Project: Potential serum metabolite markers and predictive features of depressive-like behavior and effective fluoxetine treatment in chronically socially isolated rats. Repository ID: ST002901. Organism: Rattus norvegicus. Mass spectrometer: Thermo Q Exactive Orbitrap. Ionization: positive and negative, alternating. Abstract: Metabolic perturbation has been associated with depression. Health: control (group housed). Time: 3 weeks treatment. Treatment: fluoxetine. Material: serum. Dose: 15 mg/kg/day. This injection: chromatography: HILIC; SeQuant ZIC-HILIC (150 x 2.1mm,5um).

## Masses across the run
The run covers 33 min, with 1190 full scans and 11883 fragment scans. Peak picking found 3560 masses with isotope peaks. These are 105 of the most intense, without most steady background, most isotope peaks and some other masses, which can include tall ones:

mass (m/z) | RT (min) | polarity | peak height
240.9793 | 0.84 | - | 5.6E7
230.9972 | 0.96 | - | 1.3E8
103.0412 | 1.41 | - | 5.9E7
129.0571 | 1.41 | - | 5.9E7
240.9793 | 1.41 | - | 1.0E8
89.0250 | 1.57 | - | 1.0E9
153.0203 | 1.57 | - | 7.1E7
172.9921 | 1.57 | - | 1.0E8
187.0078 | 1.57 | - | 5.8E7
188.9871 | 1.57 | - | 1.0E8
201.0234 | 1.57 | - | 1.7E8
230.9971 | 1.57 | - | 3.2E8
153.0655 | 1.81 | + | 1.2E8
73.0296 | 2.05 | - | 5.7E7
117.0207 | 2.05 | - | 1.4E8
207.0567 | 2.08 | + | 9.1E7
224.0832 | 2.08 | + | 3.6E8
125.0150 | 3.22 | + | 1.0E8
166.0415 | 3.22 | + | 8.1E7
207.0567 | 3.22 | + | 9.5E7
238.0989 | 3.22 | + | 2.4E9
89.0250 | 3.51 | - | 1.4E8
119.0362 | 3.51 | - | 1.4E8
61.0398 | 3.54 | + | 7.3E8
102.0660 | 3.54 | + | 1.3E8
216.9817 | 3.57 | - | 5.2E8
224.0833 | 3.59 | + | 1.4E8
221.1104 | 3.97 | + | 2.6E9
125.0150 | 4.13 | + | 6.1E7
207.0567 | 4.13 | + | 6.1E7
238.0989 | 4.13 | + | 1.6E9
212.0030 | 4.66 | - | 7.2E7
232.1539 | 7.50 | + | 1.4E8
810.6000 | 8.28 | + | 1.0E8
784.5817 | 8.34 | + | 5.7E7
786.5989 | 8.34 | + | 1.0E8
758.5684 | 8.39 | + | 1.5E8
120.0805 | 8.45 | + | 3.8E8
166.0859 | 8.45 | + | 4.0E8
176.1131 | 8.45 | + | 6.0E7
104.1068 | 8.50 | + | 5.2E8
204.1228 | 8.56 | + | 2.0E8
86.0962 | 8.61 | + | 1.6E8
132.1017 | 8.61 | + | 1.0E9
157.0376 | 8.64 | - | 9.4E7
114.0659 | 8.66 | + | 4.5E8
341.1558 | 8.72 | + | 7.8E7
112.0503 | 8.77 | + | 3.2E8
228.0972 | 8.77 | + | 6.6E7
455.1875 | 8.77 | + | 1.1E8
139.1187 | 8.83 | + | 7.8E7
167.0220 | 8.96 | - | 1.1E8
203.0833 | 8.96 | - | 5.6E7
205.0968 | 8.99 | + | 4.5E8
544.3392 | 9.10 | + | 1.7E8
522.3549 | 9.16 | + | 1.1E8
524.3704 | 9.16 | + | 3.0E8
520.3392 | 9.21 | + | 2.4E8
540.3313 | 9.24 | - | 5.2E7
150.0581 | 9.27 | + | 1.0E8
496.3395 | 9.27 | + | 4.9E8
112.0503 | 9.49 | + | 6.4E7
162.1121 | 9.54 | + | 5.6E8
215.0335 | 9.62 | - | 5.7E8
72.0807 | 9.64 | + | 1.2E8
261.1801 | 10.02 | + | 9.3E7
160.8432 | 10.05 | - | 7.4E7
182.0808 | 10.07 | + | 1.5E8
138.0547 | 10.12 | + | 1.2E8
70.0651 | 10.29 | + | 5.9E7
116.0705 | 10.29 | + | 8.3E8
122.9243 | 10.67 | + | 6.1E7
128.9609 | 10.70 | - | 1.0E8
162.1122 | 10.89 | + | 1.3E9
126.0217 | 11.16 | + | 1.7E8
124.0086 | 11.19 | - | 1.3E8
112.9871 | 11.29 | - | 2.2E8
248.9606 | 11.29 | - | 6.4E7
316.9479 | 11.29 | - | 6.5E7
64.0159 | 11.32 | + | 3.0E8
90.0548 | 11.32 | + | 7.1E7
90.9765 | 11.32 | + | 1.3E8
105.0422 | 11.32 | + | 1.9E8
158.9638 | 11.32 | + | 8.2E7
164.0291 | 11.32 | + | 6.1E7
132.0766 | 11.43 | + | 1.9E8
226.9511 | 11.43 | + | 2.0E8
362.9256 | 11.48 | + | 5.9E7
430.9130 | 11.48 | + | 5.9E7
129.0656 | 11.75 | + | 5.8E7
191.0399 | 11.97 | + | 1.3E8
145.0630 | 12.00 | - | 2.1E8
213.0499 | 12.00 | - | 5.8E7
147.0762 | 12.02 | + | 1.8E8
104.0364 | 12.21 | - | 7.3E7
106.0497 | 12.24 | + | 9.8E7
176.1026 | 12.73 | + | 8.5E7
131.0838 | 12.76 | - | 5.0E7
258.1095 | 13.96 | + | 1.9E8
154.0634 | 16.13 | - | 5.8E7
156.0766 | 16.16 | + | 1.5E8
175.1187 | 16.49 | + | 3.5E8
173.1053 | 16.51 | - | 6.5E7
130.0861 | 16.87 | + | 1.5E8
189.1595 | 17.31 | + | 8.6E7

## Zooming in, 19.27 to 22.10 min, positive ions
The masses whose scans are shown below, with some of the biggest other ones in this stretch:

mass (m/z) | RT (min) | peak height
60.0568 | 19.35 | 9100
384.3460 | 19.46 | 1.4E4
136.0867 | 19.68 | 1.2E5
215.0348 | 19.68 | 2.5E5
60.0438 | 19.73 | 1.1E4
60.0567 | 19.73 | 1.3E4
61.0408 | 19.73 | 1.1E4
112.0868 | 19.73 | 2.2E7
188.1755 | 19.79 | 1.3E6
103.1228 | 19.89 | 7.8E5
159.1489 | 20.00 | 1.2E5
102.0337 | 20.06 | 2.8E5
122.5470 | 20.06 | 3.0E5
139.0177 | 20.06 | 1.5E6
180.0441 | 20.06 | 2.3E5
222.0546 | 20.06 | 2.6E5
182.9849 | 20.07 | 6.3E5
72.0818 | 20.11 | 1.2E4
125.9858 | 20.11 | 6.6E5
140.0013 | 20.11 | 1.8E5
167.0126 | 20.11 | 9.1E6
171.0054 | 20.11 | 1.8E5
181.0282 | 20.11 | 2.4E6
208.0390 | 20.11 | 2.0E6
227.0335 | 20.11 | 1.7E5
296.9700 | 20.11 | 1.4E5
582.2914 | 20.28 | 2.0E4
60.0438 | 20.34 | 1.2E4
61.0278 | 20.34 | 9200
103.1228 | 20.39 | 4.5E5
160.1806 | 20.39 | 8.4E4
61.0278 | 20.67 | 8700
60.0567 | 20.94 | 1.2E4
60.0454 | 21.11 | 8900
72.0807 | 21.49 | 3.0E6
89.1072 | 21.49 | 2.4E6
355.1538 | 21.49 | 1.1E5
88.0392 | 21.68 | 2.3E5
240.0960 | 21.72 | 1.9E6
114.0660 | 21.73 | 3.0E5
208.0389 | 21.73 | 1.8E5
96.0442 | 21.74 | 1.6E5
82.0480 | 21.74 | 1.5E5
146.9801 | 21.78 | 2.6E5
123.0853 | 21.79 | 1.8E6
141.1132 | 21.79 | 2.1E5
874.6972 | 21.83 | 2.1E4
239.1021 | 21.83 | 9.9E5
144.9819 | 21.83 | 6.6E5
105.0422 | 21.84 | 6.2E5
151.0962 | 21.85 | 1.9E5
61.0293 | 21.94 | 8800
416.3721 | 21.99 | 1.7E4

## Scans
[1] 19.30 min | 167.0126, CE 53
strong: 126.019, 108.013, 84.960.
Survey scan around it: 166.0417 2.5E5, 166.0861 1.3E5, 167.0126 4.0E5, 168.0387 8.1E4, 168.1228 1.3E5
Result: Reads as inorganic or metal-containing ion. This scan alone may not settle the call. Estimated probability 0.78.

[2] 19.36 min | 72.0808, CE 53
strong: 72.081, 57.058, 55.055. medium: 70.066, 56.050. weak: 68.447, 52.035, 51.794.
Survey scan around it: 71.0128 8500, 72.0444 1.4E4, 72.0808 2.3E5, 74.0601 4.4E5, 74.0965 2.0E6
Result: Composition C4H10N+; not identified further. Estimated probability 1.00.
Peak formulas, by exact mass:
  55.055 C4H7+ loss of NH3
  56.050 C3H6N+ loss of CH4
  72.081 C4H10N+ precursor

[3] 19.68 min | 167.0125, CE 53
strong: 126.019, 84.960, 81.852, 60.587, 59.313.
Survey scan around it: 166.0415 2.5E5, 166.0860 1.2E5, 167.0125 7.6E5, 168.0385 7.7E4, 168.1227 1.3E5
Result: Reads as inorganic or metal-containing ion. This scan alone may not settle the call. Estimated probability 0.78.

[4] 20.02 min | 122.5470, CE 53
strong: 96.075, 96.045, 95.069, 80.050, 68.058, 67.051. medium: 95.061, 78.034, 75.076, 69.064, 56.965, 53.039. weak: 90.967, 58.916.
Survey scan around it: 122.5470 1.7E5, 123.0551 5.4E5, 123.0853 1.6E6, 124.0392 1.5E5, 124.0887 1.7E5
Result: No confident match or formula.

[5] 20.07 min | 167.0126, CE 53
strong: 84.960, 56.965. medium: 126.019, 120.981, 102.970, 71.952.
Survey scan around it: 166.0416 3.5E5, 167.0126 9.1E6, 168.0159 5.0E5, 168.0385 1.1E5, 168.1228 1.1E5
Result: Reads as calcium adduct ion (CaC5H7N2O2+). Estimated probability 0.75.

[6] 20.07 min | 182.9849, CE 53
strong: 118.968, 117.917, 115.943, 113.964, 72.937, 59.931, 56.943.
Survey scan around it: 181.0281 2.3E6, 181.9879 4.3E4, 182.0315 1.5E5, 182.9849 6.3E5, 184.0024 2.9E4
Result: Reads as inorganic or metal-containing ion. Estimated probability 0.80.

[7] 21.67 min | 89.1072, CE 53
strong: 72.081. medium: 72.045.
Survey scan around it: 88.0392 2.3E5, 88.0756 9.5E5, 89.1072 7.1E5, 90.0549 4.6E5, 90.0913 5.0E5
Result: [M+H]+ of C4H12N2, probably Putrescine, NCCCCN. Estimated probability 0.90.
Peak formulas, by exact mass:
  72.081 C4H10N+ loss of NH3
Candidates for C4H12N2 [M+H]+, with the chance of each:
  0.90 Putrescine, NCCCCN
  0.10 not listed

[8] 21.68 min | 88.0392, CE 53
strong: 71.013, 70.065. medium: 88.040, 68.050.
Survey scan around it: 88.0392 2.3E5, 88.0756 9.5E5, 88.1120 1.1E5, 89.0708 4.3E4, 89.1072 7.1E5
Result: Composition C3H6NO2+; not identified further. The spectrum may be mixed.

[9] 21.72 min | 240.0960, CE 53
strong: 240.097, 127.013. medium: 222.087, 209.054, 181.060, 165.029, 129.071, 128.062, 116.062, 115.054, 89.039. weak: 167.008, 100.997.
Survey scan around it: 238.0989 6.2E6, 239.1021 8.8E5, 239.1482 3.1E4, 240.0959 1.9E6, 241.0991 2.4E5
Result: Composition C13H17ClNO+; not identified further. What was isolated is the M+2 isotope of that ion.

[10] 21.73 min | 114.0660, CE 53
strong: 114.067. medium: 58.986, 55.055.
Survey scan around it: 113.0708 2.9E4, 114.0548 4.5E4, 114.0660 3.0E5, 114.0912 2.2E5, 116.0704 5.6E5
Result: Best ion formula, uncertain: C4H8N3O+. This scan alone may not settle the call. The spectrum may be mixed.

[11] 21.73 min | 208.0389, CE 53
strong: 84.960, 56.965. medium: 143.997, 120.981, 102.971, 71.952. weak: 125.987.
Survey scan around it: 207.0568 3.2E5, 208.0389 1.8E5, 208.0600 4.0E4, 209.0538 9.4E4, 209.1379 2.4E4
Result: Reads as inorganic or metal-containing ion. Estimated probability 0.80.

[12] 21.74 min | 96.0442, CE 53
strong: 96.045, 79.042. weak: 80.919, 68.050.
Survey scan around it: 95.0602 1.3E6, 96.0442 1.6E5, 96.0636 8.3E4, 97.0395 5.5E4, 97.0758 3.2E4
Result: Ion C5H6NO+, likely [M+H]+ of C5H5NO; structure open. Estimated probability 0.77.
Peak formulas, by exact mass:
  68.050 C4H6N+ loss of CO
  79.042 C5H5N+•
  96.045 C5H6NO+ precursor
Candidates for C5H5NO [M+H]+, with the chance of each:
  0.41 Pyridine-N-oxide, [O-][n+]1ccccc1
  0.06 [O-]C1C=CC=[N+]=C1
  0.05 4-ethenyl-1,3-oxazole, C=Cc1cocn1
  0.48 not listed

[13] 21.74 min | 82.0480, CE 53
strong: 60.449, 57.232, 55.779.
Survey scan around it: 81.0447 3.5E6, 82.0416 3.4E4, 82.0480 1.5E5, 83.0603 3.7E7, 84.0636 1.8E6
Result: Composition C4H5N2+; not identified further. What was isolated is the M+1 isotope of that ion.

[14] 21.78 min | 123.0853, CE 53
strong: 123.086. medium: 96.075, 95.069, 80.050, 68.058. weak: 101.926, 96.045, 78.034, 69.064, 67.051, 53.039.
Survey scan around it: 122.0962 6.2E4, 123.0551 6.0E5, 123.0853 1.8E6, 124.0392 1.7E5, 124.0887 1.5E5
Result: Losses from the precursor: HCN to 96.075.

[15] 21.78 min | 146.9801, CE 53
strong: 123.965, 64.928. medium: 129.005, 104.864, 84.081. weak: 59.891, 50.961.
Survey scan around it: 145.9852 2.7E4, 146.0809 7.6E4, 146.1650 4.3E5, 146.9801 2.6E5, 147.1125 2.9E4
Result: Reads as inorganic or metal-containing ion. Estimated probability 0.80.

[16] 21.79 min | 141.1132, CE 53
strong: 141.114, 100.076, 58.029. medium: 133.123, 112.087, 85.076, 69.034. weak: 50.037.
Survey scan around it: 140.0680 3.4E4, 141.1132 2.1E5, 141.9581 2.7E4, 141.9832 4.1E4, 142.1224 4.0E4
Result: Composition C6H13N4+; not identified further. Much of the strong signal is not assigned to this ion.

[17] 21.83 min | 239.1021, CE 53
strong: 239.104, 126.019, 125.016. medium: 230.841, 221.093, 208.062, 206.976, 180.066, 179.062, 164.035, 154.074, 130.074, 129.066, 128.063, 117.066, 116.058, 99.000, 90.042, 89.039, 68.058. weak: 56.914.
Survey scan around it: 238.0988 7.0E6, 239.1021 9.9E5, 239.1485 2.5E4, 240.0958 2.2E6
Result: Composition C13H17ClNO+; not identified further. What was isolated is the M+1 isotope of that ion.

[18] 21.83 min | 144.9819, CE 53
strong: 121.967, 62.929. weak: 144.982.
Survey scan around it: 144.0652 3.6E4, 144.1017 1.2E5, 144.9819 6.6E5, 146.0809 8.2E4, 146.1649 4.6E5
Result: Reads as inorganic or metal-containing ion. Estimated probability 0.80.

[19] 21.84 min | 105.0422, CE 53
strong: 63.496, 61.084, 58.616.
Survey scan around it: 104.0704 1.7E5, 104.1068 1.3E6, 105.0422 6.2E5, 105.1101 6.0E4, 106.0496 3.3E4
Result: Composition C4H6N2Na+; not identified further. This ion alone may not settle the call.

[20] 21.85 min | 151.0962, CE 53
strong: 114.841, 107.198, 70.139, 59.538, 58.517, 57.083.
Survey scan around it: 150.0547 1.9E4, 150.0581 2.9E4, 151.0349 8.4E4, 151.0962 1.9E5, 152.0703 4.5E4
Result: Best ion formula, uncertain: C6H15O4+. This scan alone may not settle the call. Much of the strong signal is not assigned to this ion.

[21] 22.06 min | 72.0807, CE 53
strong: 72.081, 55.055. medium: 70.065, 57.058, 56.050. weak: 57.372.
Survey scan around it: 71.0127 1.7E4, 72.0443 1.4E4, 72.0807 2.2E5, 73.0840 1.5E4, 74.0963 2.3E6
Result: This mass peaks at the same time as that of scan 7, and the two masses fit one molecule, C4H12N2, as [M+H]+ there and [M+H-NH3]+ here. The ion is then C4H10N+.
Peak formulas, by exact mass:
  55.055 C4H7+ loss of NH3
  56.050 C3H6N+ loss of CH4
  72.081 C4H10N+ precursor

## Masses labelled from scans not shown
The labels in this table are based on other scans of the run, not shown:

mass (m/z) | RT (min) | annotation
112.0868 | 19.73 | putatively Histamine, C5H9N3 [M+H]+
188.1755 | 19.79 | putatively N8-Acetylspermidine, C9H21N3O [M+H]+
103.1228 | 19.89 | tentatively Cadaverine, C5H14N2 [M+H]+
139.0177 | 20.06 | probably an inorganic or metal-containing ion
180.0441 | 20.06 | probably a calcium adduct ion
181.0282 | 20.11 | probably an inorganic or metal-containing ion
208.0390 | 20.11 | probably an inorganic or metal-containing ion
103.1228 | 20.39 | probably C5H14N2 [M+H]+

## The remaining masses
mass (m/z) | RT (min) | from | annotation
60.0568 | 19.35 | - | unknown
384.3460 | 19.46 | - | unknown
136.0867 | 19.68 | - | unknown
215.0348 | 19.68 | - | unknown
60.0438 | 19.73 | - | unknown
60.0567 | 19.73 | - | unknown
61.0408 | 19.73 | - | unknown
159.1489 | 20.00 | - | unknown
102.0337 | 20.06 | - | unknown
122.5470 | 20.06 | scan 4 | unknown
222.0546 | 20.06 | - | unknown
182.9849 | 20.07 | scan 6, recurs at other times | probably an inorganic or metal-containing ion (perhaps background, or a peak's tail)
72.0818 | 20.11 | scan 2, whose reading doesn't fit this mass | unknown
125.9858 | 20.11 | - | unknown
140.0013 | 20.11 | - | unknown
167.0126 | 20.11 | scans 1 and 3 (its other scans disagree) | probably an inorganic or metal-containing ion
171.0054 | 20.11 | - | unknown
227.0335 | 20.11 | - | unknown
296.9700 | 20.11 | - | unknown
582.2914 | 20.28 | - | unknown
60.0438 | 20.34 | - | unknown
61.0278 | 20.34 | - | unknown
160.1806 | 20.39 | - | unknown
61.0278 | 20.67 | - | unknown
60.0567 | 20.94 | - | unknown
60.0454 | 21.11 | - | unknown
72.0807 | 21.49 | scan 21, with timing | probably [M+H-NH3]+ of the molecule that gives 89.1072 (likely Putrescine)
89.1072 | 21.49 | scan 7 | likely Putrescine, C4H12N2 [M+H]+
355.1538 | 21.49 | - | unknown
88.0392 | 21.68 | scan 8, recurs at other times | probably C3H6NO2+ (the spectrum may be mixed) (perhaps background, or a peak's tail)
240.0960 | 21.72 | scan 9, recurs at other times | perhaps an isotope peak of C13H17ClNO+ (perhaps background, or a peak's tail)
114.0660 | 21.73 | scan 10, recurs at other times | tentatively C4H8N3O+ (the spectrum may be mixed) (perhaps background, or a peak's tail)
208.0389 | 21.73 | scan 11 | probably an inorganic or metal-containing ion
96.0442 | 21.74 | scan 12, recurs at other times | probably C5H5NO [M+H]+ (perhaps background, or a peak's tail)
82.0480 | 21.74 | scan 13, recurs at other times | perhaps an isotope peak of C4H5N2+ (perhaps background, or a peak's tail)
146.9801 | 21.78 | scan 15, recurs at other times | probably an inorganic or metal-containing ion (perhaps background, or a peak's tail)
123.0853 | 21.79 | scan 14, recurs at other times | unknown (perhaps background, or a peak's tail)
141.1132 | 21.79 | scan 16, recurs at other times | probably C6H13N4+ (the spectrum may be mixed) (perhaps background, or a peak's tail)
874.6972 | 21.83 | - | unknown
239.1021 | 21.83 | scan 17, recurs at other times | perhaps an isotope peak of C13H17ClNO+ (perhaps background, or a peak's tail)
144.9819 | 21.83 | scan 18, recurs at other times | probably an inorganic or metal-containing ion (perhaps background, or a peak's tail)
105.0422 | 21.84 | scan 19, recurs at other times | probably C4H6N2Na+ (perhaps background, or a peak's tail)
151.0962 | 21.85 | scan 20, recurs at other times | tentatively C6H15O4+ (the spectrum may be mixed) (perhaps background, or a peak's tail)
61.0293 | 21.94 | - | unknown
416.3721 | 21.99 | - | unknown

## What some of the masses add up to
- At 21.49 min, 2 masses probably come from one molecule, likely Putrescine (C4H12N2): 89.1072 [M+H]+ and 72.0807 [M+H-NH3]+.